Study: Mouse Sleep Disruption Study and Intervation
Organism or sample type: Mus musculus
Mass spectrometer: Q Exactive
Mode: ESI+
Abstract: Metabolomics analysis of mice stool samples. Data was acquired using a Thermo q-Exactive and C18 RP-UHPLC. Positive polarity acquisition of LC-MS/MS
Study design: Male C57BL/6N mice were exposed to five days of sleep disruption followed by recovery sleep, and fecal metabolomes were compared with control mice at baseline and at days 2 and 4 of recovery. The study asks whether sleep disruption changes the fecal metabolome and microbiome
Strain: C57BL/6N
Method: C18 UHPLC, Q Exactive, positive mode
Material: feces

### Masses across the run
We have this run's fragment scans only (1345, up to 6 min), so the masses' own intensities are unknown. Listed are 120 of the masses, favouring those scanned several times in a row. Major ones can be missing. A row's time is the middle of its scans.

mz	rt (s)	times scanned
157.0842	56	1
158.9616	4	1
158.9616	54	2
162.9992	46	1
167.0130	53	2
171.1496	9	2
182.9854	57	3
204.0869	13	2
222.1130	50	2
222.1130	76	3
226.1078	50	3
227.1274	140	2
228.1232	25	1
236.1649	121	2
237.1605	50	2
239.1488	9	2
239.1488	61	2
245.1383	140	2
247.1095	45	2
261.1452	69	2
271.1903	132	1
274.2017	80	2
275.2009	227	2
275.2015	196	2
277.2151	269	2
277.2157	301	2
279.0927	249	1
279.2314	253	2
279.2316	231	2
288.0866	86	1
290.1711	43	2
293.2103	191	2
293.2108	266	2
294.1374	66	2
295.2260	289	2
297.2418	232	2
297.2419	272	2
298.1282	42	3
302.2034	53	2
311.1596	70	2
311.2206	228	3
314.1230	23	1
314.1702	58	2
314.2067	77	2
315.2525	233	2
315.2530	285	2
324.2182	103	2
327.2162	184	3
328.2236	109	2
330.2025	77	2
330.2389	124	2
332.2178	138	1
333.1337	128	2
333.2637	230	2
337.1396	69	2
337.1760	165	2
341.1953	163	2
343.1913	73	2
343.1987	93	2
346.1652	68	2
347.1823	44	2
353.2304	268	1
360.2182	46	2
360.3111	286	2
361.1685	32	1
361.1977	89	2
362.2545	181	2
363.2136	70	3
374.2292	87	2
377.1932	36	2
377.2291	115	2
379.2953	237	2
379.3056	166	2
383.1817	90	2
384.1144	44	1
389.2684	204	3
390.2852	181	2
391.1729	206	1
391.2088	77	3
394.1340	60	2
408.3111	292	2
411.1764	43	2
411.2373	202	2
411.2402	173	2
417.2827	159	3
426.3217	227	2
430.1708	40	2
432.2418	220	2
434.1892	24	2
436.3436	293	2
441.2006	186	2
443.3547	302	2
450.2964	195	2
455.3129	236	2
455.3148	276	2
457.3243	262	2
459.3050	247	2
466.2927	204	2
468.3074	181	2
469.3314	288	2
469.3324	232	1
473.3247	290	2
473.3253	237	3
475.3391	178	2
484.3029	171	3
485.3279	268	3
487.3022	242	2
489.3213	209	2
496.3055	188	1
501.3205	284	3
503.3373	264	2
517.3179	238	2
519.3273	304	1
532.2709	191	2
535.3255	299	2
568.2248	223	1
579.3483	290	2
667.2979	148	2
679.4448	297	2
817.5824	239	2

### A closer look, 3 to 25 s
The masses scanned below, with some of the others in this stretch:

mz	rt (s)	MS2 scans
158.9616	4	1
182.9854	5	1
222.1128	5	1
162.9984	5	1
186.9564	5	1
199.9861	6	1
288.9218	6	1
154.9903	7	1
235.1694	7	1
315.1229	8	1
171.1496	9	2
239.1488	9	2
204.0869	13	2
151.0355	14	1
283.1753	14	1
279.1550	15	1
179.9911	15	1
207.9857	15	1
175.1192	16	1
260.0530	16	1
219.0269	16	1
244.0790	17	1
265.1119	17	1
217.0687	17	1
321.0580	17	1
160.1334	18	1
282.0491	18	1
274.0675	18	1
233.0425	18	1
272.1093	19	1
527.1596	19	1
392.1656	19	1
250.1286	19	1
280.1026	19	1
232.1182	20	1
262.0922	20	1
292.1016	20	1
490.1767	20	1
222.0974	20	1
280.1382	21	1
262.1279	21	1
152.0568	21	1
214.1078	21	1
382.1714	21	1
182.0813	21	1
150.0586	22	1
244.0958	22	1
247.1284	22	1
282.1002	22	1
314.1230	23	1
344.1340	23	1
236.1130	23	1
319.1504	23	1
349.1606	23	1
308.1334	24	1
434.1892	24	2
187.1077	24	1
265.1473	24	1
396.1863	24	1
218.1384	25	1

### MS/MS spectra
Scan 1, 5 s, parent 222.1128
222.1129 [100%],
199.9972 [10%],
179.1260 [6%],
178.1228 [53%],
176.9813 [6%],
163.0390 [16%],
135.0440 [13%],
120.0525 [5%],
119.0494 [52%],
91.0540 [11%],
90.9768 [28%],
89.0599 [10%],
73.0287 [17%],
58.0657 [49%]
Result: Composition C12H16NO3+; not identified further.
Peaks:
- 58.0657 C3H8N+
- 73.0287 C3H5O2+
- 91.0540 C7H7+
- 119.0494 C8H7O+
- 135.0440 C8H7O2+
- 163.0390 C9H7O3+
- 178.1228 C11H16NO+
- 222.1129 C12H16NO3+ (precursor)
Chance of each structure for C12H16NO3 [M]+:
- C[N+](C)(C)CC(=O)c1ccc(C(=O)O)cc1 (in silico): 0.09
- C[N+](C)(C)C(C(=O)O)C(=O)c1ccccc1 (in silico): 0.07
- none of these: 0.84

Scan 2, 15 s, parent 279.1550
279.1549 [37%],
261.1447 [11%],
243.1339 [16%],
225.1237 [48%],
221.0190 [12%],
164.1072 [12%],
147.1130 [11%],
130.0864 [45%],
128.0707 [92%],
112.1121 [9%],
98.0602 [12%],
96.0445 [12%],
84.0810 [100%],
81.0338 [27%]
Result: Likely formula C11H22N2O6 ([M+H]+, ion C11H23N2O6+). Likely class: Carboxylic acids and derivatives.
Peaks:
- 81.0338 C5H5O+
- 84.0810 C5H10N+
- 96.0445 C5H6NO+
- 98.0602 C5H8NO+
- 112.1121 C7H14N+
- 128.0707 C6H10NO2+
- 130.0864 C6H12NO2+
- 147.1130 C6H15N2O2+
- 164.1072 C10H14NO+
- 225.1237 C11H17N2O3+
- 243.1339 C11H19N2O4+
- 261.1447 C11H21N2O5+
- 279.1549 C11H23N2O6+ (precursor)
Chance of each structure for C11H22N2O6 [M+H]+:
- NC(CCCCNCC(=O)C(O)C(O)CO)C(=O)O: 0.40
- NC(CCCCNCC1(O)OCC(O)C1O)C(=O)O: 0.23
- none of these: 0.37

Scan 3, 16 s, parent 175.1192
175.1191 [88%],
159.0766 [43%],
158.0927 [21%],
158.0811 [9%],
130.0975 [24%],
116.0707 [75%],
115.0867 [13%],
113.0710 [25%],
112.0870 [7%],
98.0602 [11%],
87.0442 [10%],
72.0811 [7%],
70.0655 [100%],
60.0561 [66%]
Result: C6H14N4O2, [M+H]+: Arginine or an isomer (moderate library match). N=C(N)NCCCC(N)C(=O)O. (Carboxylic acids and derivatives).
Peaks:
- 70.0655 C4H8N+
- 72.0811 C4H10N+
- 98.0602 C5H8NO+
- 112.0870 C5H10N3+
- 113.0710 C5H9N2O+
- 115.0867 C5H11N2O+
- 116.0707 C5H10NO2+
- 130.0975 C5H12N3O+
- 158.0927 C6H12N3O2+
- 175.1191 C6H15N4O2+ (precursor)

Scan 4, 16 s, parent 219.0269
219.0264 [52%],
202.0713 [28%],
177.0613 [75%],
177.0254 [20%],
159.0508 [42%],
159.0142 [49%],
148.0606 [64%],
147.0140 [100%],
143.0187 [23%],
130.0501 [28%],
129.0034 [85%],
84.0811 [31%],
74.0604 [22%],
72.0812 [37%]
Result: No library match. No formula scored well. Small ions: 130.0501 C5H8NO3+, 74.0604 C3H8NO+.

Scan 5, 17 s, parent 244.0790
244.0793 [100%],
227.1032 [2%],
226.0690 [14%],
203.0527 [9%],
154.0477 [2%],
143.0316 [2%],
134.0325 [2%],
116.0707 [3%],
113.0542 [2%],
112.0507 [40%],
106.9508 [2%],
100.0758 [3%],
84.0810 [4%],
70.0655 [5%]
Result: Composition C8H15NNaO6+; not identified further.

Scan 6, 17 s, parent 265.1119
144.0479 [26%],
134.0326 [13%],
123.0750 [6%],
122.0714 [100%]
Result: Composition C12H17N4OS+; not identified further. Likely class: Diazines.
Peaks:
- 122.0714 C6H8N3+
- 144.0479 C6H10NOS+

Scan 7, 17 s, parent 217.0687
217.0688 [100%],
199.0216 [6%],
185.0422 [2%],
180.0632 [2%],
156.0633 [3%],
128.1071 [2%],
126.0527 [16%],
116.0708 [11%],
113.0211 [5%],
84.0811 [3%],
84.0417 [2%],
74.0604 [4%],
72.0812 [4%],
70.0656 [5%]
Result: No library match. No formula scored well. Precursor loses CH4O to 185.0422. Small ions: 74.0604 C3H8NO+, 70.0656 C4H8N+. Commonly read as 70.0656 (proline immonium), though other structures fit.

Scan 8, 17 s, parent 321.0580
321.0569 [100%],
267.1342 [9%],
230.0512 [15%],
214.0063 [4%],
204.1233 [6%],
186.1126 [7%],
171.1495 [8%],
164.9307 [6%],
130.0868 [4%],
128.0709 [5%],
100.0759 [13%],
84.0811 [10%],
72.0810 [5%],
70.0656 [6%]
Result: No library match. No formula scored well. Small ions: 128.0709 C6H10NO2+, 100.0759 C5H10NO+, 84.0811 C5H10N+, 72.0810 C4H10N+, 70.0656 C4H8N+. Commonly read as 84.0811 (lysine or pipecolate immonium), 70.0656 (proline immonium), though other structures fit.

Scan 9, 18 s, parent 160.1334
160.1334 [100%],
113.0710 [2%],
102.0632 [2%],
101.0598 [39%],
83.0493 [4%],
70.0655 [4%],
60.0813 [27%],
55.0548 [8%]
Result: Composition C8H18NO2+; not identified further.
Peaks:
- 55.0548 C4H7+
- 60.0813 C3H10N+
- 70.0655 C4H8N+
- 83.0493 C5H7O+
- 101.0598 C5H9O2+
- 160.1334 C8H18NO2+ (precursor)

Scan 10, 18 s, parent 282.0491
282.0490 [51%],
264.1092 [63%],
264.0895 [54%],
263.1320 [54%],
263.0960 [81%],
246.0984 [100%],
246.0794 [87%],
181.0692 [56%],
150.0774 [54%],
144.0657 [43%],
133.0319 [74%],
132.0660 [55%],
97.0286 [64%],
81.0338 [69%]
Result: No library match. No formula scored well. Small ions: 144.0657 C6H10NO3+, 132.0660 C5H10NO3+, 97.0286 C5H5O2+, 81.0338 C5H5O+.

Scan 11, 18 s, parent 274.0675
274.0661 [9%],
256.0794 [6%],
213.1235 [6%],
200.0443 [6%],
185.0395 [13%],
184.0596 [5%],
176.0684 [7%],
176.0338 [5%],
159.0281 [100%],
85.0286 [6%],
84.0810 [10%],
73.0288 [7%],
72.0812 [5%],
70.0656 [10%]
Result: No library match. Ranked ion formulas (unconfirmed): C9H12N3O7+ 0.44. Small ions: 85.0286 C4H5O2+, 84.0810 C5H10N+, 73.0288 C3H5O2+, 72.0812 C4H10N+, 70.0656 C4H8N+.

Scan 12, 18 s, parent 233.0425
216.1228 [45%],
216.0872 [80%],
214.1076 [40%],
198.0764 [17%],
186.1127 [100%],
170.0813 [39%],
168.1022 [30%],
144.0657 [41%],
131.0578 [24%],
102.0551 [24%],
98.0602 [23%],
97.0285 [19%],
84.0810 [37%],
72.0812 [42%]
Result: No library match. No formula scored well. Small ions: 144.0657 C6H10NO3+, 102.0551 C4H8NO2+, 97.0285 C5H5O2+, 84.0810 C5H10N+, 72.0812 C4H10N+. Commonly read as 84.0810 (lysine or pipecolate immonium), though other structures fit.

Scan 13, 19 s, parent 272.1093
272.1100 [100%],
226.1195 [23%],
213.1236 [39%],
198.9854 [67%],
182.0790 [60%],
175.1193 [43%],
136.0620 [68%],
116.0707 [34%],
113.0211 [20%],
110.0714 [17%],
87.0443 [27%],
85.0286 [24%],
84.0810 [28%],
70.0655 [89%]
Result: Likely formula C10H19NO6 ([M+Na]+, ion C10H19NNaO6+). This scan alone may not settle the call.
Peaks:
- 70.0655 C4H8N+
- 84.0810 C5H10N+
- 85.0286 C4H5O2+
- 87.0443 C4H7O2+
- 113.0211 C3H6NaO3+
- 116.0707 C5H10NO2+
- 182.0790 C7H13NNaO3+
- 272.1100 C10H19NNaO6+ (precursor)

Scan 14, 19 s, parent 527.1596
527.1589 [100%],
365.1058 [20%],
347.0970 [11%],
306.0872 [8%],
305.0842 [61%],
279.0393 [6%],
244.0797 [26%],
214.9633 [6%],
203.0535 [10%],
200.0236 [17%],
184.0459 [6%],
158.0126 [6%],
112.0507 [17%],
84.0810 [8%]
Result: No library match. No formula scored well. Precursor loses C6H10O5 to 365.1058, C6H12O6 to 347.0970, C12H20O10 to 203.0535. Small ions: 84.0810 C5H10N+.

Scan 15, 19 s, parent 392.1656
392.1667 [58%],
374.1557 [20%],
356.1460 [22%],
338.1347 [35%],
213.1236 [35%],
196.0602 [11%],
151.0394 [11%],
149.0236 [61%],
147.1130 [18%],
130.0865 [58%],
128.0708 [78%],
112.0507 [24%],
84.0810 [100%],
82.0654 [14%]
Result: Likely formula C15H25N3O9 ([M+H]+, ion C15H26N3O9+). Likely class: Carboxylic acids and derivatives.
Peaks:
- 82.0654 C5H8N+
- 84.0810 C5H10N+
- 112.0507 C4H6N3O+
- 128.0708 C6H10NO2+
- 130.0865 C6H12NO2+
- 147.1130 C6H15N2O2+
- 149.0236 C8H5O3+
- 151.0394 C8H7O3+
- 196.0602 C9H10NO4+
- 213.1236 C10H17N2O3+
- 338.1347 C15H20N3O6+
- 356.1460 C15H22N3O7+
- 374.1557 C15H24N3O8+
- 392.1667 C15H26N3O9+ (precursor)

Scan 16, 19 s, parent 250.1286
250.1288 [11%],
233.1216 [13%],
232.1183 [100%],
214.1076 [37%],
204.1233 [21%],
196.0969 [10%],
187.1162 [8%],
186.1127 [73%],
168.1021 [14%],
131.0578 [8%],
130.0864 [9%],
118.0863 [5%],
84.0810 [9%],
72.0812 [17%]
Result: Likely formula C10H19NO6 ([M+H]+, ion C10H20NO6+). Likely class: Carboxylic acids and derivatives.
Peaks:
- 72.0812 C4H10N+
- 84.0810 C5H10N+
- 118.0863 C5H12NO2+
- 130.0864 C6H12NO2+
- 168.1021 C9H14NO2+
- 186.1127 C9H16NO3+
- 196.0969 C10H14NO3+
- 204.1233 C9H18NO4+
- 214.1076 C10H16NO4+
- 232.1183 C10H18NO5+
- 250.1288 C10H20NO6+ (precursor)
Chance of each structure for C10H19NO6 [M+H]+:
- CC(C)C(NCC1(O)OCC(O)C1O)C(=O)O (in silico): 0.14
- CC(C)C(NCC(=O)C(O)C(O)CO)C(=O)O: 0.13
- O=C(O)CCCCNCC1(O)OCC(O)C1O: 0.04
- none of these: 0.69

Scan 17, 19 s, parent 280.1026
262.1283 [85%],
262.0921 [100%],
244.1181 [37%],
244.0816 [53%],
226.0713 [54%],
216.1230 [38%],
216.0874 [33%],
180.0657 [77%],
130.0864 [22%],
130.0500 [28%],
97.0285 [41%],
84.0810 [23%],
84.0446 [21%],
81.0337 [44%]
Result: Likely formula C10H17NO8 ([M+H]+, ion C10H18NO8+). This scan alone may not settle the call.
Peaks:
- 81.0337 C5H5O+
- 84.0446 C4H6NO+
- 84.0810 C5H10N+
- 97.0285 C5H5O2+
- 130.0500 C5H8NO3+
- 130.0864 C6H12NO2+
- 180.0657 C9H10NO3+
- 216.0874 C9H14NO5+
- 226.0713 C10H12NO5+
- 244.0816 C10H14NO6+
- 262.0921 C10H16NO7+
Chance of each structure for C10H17NO8 [M+H]+:
- O=C(O)CCC(NCC1(O)OCC(O)C1O)C(=O)O (in silico): 0.06
- O=C(O)CCC(NCC(=O)C(O)C(O)CO)C(=O)O (in silico): 0.03
- NC(CCC(=O)O)C(=O)OCC1OC(O)C(O)C1O: 0.03
- none of these: 0.88

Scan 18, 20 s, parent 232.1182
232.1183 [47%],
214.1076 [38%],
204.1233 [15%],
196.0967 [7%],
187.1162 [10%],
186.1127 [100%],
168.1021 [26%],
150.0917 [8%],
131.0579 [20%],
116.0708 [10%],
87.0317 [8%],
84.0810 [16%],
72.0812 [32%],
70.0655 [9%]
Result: Elutes with scan 16, and the two masses fit one molecule, C10H19NO6, as [M+H]+ there and [M+H-H2O]+ here. That would make the ion C10H18NO5+.
Peaks:
- 70.0655 C4H8N+
- 72.0812 C4H10N+
- 84.0810 C5H10N+
- 116.0708 C5H10NO2+
- 150.0917 C9H12NO+
- 168.1021 C9H14NO2+
- 186.1127 C9H16NO3+
- 196.0967 C10H14NO3+
- 204.1233 C9H18NO4+
- 214.1076 C10H16NO4+
- 232.1183 C10H18NO5+ (precursor)

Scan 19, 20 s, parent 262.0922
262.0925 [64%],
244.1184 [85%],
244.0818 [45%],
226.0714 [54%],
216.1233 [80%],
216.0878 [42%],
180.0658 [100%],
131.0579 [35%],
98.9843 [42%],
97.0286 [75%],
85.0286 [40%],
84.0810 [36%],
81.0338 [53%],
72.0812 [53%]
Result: Comes out with scan 17, and together they fit one molecule, C10H17NO8, as [M+H]+ there and [M+H-H2O]+ here. That would make the ion C10H16NO7+.
Peaks:
- 72.0812 C4H10N+
- 81.0338 C5H5O+
- 84.0810 C5H10N+
- 85.0286 C4H5O2+
- 97.0286 C5H5O2+
- 180.0658 C9H10NO3+
- 216.0878 C9H14NO5+
- 226.0714 C10H12NO5+
- 244.0818 C10H14NO6+
- 262.0925 C10H16NO7+ (precursor)

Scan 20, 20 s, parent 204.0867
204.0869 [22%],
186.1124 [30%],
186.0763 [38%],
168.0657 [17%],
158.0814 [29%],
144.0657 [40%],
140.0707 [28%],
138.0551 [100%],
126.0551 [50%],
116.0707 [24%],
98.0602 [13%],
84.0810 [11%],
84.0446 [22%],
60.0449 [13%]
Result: Composition C8H14NO5+; not identified further. Likely class: Organooxygen compounds. May be an in-source fragment.
Peaks:
- 60.0449 C2H6NO+
- 84.0446 C4H6NO+
- 84.0810 C5H10N+
- 98.0602 C5H8NO+
- 116.0707 C5H10NO2+
- 126.0551 C6H8NO2+
- 138.0551 C7H8NO2+
- 140.0707 C7H10NO2+
- 144.0657 C6H10NO3+
- 158.0814 C7H12NO3+
- 168.0657 C8H10NO3+
- 186.0763 C8H12NO4+
- 204.0869 C8H14NO5+ (precursor)

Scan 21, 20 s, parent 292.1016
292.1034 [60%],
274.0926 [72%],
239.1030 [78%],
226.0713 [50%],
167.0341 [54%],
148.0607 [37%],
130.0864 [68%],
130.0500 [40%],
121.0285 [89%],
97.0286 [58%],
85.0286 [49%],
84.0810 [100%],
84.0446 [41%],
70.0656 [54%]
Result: Composition C11H18NO8+; not identified further.
Peaks:
- 70.0656 C4H8N+
- 84.0446 C4H6NO+
- 84.0810 C5H10N+
- 85.0286 C4H5O2+
- 97.0286 C5H5O2+
- 121.0285 C7H5O2+
- 130.0500 C5H8NO3+
- 130.0864 C6H12NO2+
- 148.0607 C5H10NO4+
- 167.0341 C8H7O4+
- 226.0713 C10H12NO5+
- 274.0926 C11H16NO7+
- 292.1034 C11H18NO8+ (precursor)

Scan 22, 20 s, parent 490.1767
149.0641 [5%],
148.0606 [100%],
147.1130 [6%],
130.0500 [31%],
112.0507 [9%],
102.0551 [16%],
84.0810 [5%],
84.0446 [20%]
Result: Likely magnesium adduct ion: MgC17H30N4O11+.

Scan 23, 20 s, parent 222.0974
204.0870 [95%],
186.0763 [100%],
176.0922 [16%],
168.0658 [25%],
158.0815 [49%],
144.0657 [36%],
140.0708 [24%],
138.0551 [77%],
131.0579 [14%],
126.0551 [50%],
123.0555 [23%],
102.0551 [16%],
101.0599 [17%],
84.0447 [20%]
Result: Likely formula C8H15NO6 ([M+H]+, ion C8H16NO6+). Likely class: Organooxygen compounds.
Peaks:
- 84.0447 C4H6NO+
- 101.0599 C5H9O2+
- 102.0551 C4H8NO2+
- 126.0551 C6H8NO2+
- 138.0551 C7H8NO2+
- 140.0708 C7H10NO2+
- 144.0657 C6H10NO3+
- 158.0815 C7H12NO3+
- 168.0658 C8H10NO3+
- 176.0922 C7H14NO4+
- 186.0763 C8H12NO4+
- 204.0870 C8H14NO5+
Chance of each structure for C8H15NO6 [M+H]+:
- N-Acetyl-D-Mannosamine, CC(=O)NC(C=O)C(O)C(O)C(O)CO: 0.11
- N-acetylglucosamine, CC(=O)NC1C(O)OC(CO)C(O)C1O: 0.10
- CN(C=O)C1C(O)OC(CO)C(O)C1O: 0.04
- none of these: 0.75

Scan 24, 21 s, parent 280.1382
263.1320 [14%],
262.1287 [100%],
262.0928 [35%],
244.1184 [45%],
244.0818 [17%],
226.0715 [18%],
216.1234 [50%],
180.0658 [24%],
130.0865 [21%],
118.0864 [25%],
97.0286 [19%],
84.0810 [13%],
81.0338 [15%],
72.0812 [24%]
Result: Likely formula C11H21NO7 ([M+H]+, ion C11H22NO7+). Likely class: Carboxylic acids and derivatives.
Peaks:
- 72.0812 C4H10N+
- 81.0338 C5H5O+
- 84.0810 C5H10N+
- 97.0286 C5H5O2+
- 118.0864 C5H12NO2+
- 130.0865 C6H12NO2+
- 180.0658 C9H10NO3+
- 216.1234 C10H18NO4+
- 244.1184 C11H18NO5+
- 262.1287 C11H20NO6+
Chance of each structure for C11H21NO7 [M+H]+:
- N-(1-Deoxy-1-fructosyl)valine, CC(C)C(NCC1(O)OC(CO)C(O)C1O)C(=O)O: 0.15
- CC(C)C(NCC(=O)C(O)C(O)C(O)CO)C(=O)O: 0.08
- N-(1-deoxy-fructopyranos-1-yl)-valine betaine, CC(C)C(NCC1(O)OCC(O)C(O)C1O)C(=O)O: 0.07
- none of these: 0.70

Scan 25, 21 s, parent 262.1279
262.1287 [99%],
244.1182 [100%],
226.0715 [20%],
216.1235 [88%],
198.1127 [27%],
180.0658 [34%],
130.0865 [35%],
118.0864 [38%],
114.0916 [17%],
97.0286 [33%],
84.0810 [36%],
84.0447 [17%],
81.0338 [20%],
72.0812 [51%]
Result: Elutes with scan 24, and the two masses fit one molecule, C11H21NO7, as [M+H]+ there and [M+H-H2O]+ here. So this ion is probably C11H20NO6+.
Peaks:
- 72.0812 C4H10N+
- 81.0338 C5H5O+
- 84.0447 C4H6NO+
- 84.0810 C5H10N+
- 97.0286 C5H5O2+
- 114.0916 C6H12NO+
- 118.0864 C5H12NO2+
- 130.0865 C6H12NO2+
- 180.0658 C9H10NO3+
- 198.1127 C10H16NO3+
- 216.1235 C10H18NO4+
- 244.1182 C11H18NO5+
- 262.1287 C11H20NO6+ (precursor)

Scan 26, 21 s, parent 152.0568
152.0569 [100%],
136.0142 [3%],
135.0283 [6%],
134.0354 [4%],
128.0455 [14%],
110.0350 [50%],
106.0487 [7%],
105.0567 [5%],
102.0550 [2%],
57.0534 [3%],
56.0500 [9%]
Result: Composition C5H6N5O+; not identified further. Likely class: Imidazopyrimidines.
Peaks:
- 56.0500 C3H6N+
- 110.0350 C4H4N3O+
- 152.0569 C5H6N5O+ (precursor)

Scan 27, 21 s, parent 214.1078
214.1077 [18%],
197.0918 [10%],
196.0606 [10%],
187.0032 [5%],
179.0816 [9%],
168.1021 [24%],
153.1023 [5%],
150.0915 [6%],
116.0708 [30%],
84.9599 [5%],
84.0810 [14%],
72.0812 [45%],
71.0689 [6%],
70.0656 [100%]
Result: Elutes with scan 16, and the two masses fit one molecule, C10H19NO6, as [M+H]+ there and [M+H-2H2O]+ here. The ion is then C10H16NO4+.
Peaks:
- 70.0656 C4H8N+
- 72.0812 C4H10N+
- 84.0810 C5H10N+
- 116.0708 C5H10NO2+
- 150.0915 C9H12NO+
- 168.1021 C9H14NO2+
- 214.1077 C10H16NO4+ (precursor)

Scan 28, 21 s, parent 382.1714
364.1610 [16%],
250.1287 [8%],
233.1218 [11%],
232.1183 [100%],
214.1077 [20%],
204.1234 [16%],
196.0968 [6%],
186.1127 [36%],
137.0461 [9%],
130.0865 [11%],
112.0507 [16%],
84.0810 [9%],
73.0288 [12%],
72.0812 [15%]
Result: Likely formula C15H27NO10 ([M+H]+, ion C15H28NO10+). Likely class: Carboxylic acids and derivatives.
Peaks:
- 72.0812 C4H10N+
- 73.0288 C3H5O2+
- 84.0810 C5H10N+
- 130.0865 C6H12NO2+
- 186.1127 C9H16NO3+
- 196.0968 C10H14NO3+
- 204.1234 C9H18NO4+
- 214.1077 C10H16NO4+
- 232.1183 C10H18NO5+
- 250.1287 C10H20NO6+
- 364.1610 C15H26NO9+

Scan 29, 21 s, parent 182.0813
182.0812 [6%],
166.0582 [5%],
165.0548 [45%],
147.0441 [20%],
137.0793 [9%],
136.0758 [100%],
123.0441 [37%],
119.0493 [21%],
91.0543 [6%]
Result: [M+H]+ of Tyrosine (C9H11NO3); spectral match. NC(Cc1ccc(O)cc1)C(=O)O. Compound class: Organic acids and derivatives / Carboxylic acids and derivatives.
Peaks:
- 91.0543 C7H7+
- 119.0493 C8H7O+
- 123.0441 C7H7O2+
- 136.0758 C8H10NO+
- 147.0441 C9H7O2+
- 165.0548 C9H9O3+
- 182.0812 C9H12NO3+ (precursor)

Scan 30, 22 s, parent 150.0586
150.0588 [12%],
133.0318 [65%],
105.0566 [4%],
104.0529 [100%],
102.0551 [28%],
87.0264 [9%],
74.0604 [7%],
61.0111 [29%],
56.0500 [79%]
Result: Methionine, C5H11NO2S, [M+H]+, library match (level 2). SMILES CSCCC(N)C(=O)O. Class: Organic acids and derivatives / Carboxylic acids and derivatives.
Peaks:
- 56.0500 C3H6N+
- 61.0111 C2H5S+
- 74.0604 C3H8NO+
- 87.0264 C4H7S+
- 102.0551 C4H8NO2+
- 104.0529 C4H10NS+
- 133.0318 C5H9O2S+
- 150.0588 C5H12NO2S+ (precursor)

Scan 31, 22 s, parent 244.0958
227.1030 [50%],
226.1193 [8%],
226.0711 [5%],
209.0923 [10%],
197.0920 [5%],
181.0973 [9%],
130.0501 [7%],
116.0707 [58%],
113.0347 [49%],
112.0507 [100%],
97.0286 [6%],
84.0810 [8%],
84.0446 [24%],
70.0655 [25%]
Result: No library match. No formula scored well. Small ions: 130.0501 C5H8NO3+, 116.0707 C5H10NO2+, 97.0286 C5H5O2+, 84.0810 C5H10N+, 84.0446 C4H6NO+, 70.0655 C4H8N+. Commonly read as 84.0446 (glutamate or glutamine fragment), 70.0655 (proline immonium), though other structures fit.

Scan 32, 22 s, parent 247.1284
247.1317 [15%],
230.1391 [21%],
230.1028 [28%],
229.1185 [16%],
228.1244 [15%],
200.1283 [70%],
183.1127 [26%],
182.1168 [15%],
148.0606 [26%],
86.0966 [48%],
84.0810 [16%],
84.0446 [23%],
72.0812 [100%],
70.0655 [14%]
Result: Tentatively aspartylleucine, CC(C)CC(NC(=O)C(N)CC(=O)O)C(=O)O or a related isomer (C10H18N2O5, [M+H]+). Likely class: Carboxylic acids and derivatives.
Peaks:
- 70.0655 C4H8N+
- 72.0812 C4H10N+
- 84.0446 C4H6NO+
- 84.0810 C5H10N+
- 86.0966 C5H12N+
- 148.0606 C5H10NO4+
- 183.1127 C9H15N2O2+
- 229.1185 C10H17N2O4+
- 230.1028 C10H16NO5+
- 247.1317 C10H19N2O5+ (precursor)

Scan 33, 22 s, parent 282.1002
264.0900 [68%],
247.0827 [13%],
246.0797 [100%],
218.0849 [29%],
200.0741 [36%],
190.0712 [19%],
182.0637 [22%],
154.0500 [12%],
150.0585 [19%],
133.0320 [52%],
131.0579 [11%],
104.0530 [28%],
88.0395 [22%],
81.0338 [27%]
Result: Likely formula C10H19NO6S ([M+H]+, ion C10H20NO6S+).
Peaks:
- 81.0338 C5H5O+
- 88.0395 C3H6NO2+
- 104.0530 C4H10NS+
- 133.0320 C5H9O2S+
- 150.0585 C5H12NO2S+
- 154.0500 C7H8NO3+
- 182.0637 C9H12NOS+
- 190.0712 C7H12NO5+
- 200.0741 C9H14NO2S+
- 218.0849 C9H16NO3S+
- 246.0797 C10H16NO4S+
- 264.0900 C10H18NO5S+
Chance of each structure for C10H19NO6S [M+H]+:
- CSCCC(NCC(=O)C(O)C(O)CO)C(=O)O: 0.12
- none of these: 0.88

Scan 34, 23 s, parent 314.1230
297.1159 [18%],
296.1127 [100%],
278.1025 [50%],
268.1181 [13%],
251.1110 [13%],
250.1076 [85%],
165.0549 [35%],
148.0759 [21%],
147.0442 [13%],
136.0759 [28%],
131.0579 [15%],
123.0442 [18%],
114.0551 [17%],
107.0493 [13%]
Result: Likely formula C14H19NO7 ([M+H]+, ion C14H20NO7+). Likely class: Carboxylic acids and derivatives.
Peaks:
- 107.0493 C7H7O+
- 114.0551 C5H8NO2+
- 123.0442 C7H7O2+
- 136.0759 C8H10NO+
- 147.0442 C9H7O2+
- 148.0759 C9H10NO+
- 165.0549 C9H9O3+
- 250.1076 C13H16NO4+
- 268.1181 C13H18NO5+
- 278.1025 C14H16NO5+
- 296.1127 C14H18NO6+
Chance of each structure for C14H19NO7 [M+H]+:
- O=C(O)C(Cc1ccc(O)cc1)NCC1(O)OCC(O)C1O (in silico): 0.13
- O=C(O)C(Cc1ccc(O)cc1)NCC(=O)C(O)C(O)CO (in silico): 0.06
- none of these: 0.81

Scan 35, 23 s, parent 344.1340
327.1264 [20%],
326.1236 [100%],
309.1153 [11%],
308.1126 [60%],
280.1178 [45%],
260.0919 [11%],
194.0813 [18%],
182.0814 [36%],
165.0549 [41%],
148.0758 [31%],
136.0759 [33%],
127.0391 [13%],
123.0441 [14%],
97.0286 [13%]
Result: Likely formula C15H21NO8 ([M+H]+, ion C15H22NO8+). Likely class: Carboxylic acids and derivatives.
Peaks:
- 97.0286 C5H5O2+
- 123.0441 C7H7O2+
- 127.0391 C6H7O3+
- 136.0759 C8H10NO+
- 148.0758 C9H10NO+
- 165.0549 C9H9O3+
- 182.0814 C9H12NO3+
- 194.0813 C10H12NO3+
- 260.0919 C14H14NO4+
- 280.1178 C14H18NO5+
- 308.1126 C15H18NO6+
- 326.1236 C15H20NO7+
Chance of each structure for C15H21NO8 [M+H]+:
- N-(1-deoxy-fructopyranos-1-yl)-tyrosine betaine, O=C(O)C(Cc1ccc(O)cc1)NCC1(O)OCC(O)C(O)C1O: 0.18
- N-Fructosyl tyrosine, O=C(O)C(Cc1ccc(O)cc1)NCC1(O)OC(CO)C(O)C1O: 0.17
- O=C(O)C(Cc1ccc(O)cc1)NCC(=O)C(O)C(O)C(O)CO: 0.03
- none of these: 0.62

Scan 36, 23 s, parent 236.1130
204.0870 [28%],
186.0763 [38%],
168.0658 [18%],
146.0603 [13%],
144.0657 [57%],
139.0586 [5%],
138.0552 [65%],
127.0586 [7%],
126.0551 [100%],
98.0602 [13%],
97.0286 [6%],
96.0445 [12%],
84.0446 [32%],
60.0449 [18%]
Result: Likely Methyl 2-acetamido-2-deoxy-glucopyranoside, COC1OC(CO)C(O)C(O)C1NC(C)=O or a close isomer (C9H17NO6, [M+H]+). Likely class: Organooxygen compounds.
Peaks:
- 60.0449 C2H6NO+
- 84.0446 C4H6NO+
- 96.0445 C5H6NO+
- 97.0286 C5H5O2+
- 98.0602 C5H8NO+
- 126.0551 C6H8NO2+
- 138.0552 C7H8NO2+
- 144.0657 C6H10NO3+
- 146.0603 C9H8NO+
- 168.0658 C8H10NO3+
- 186.0763 C8H12NO4+
- 204.0870 C8H14NO5+
Chance of each structure for C9H17NO6 [M+H]+:
- Methyl 2-acetamido-2-deoxy-glucopyranoside, COC1OC(CO)C(O)C(O)C1NC(C)=O: 0.29
- COC1OC(CO)C(O)C(NC(C)=O)C1O: 0.04
- COC1OC(C(O)CO)C(O)C1NC(C)=O: 0.03
- none of these: 0.64

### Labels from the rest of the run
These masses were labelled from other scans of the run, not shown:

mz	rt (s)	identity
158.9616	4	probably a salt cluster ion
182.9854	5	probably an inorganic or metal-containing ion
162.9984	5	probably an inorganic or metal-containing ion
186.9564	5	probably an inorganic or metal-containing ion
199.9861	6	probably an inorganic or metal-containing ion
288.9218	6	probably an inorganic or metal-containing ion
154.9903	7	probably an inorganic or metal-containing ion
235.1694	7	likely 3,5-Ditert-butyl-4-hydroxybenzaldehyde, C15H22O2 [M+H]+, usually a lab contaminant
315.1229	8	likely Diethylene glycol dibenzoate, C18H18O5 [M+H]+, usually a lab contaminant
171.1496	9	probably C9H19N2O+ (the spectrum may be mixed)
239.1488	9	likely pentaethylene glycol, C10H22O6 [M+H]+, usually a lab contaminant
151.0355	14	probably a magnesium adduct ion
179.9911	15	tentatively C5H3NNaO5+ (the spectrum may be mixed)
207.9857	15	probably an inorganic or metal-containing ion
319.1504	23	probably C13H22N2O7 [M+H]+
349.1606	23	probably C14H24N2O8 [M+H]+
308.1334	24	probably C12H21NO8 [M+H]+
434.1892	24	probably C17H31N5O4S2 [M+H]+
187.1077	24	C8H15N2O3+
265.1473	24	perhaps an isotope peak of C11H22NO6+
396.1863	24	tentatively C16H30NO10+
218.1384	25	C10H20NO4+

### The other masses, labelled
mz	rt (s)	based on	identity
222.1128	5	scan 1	C12H16NO3+
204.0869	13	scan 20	C8H14NO5+
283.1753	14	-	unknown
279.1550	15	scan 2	probably C11H22N2O6 [M+H]+
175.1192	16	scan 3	tentatively Arginine or an isomer, C6H14N4O2 [M+H]+
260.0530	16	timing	probably [M+K]+ of the molecule that gives 222.0974 (C8H15NO6)
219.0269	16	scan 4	unknown
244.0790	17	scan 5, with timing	probably [M+Na]+ of the molecule that gives 222.0974 (C8H15NO6)
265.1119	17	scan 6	C12H17N4OS+
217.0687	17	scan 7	unknown
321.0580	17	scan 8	unknown
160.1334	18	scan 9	C8H18NO2+
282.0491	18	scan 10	unknown
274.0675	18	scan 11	unknown
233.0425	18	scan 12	unknown
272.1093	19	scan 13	probably C10H19NO6 [M+Na]+
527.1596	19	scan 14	unknown
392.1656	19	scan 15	probably C15H25N3O9 [M+H]+
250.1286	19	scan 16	probably C10H19NO6 [M+H]+
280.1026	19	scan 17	probably C10H17NO8 [M+H]+
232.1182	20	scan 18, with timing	probably [M+H-H2O]+ of the molecule that gives 250.1286 (C10H19NO6)
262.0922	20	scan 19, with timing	probably [M+H-H2O]+ of the molecule that gives 280.1026 (C10H17NO8)
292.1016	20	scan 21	C11H18NO8+
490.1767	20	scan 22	probably a magnesium adduct ion
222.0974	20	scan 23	probably C8H15NO6 [M+H]+
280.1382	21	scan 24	probably C11H21NO7 [M+H]+
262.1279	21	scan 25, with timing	probably [M+H-H2O]+ of the molecule that gives 280.1382 (C11H21NO7)
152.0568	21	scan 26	C5H6N5O+
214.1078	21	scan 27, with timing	probably [M+H-2H2O]+ of the molecule that gives 250.1286 (C10H19NO6)
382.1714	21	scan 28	probably C15H27NO10 [M+H]+
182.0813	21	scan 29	putatively Tyrosine, C9H11NO3 [M+H]+
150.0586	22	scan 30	putatively Methionine, C5H11NO2S [M+H]+
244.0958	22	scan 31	unknown
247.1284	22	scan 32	tentatively aspartylleucine or an isomer, C10H18N2O5 [M+H]+
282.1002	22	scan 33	probably C10H19NO6S [M+H]+
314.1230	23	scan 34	probably C14H19NO7 [M+H]+
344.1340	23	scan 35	probably C15H21NO8 [M+H]+
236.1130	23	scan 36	likely Methyl 2-acetamido-2-deoxy-glucopyranoside or an isomer, C9H17NO6 [M+H]+

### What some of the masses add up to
- At 19 s, 3 masses probably come from one molecule, C10H19NO6: 250.1286 [M+H]+, 232.1182 [M+H-H2O]+ and 214.1078 [M+H-2H2O]+.
- At 19 s, 2 masses probably come from one molecule, C10H17NO8: 280.1026 [M+H]+ and 262.0922 [M+H-H2O]+.
- At 20 s, 3 masses probably come from one molecule, C8H15NO6: 222.0974 [M+H]+, 244.0790 [M+Na]+ and 260.0530 [M+K]+.
- At 21 s, 2 masses probably come from one molecule, C11H21NO7: 280.1382 [M+H]+ and 262.1279 [M+H-H2O]+.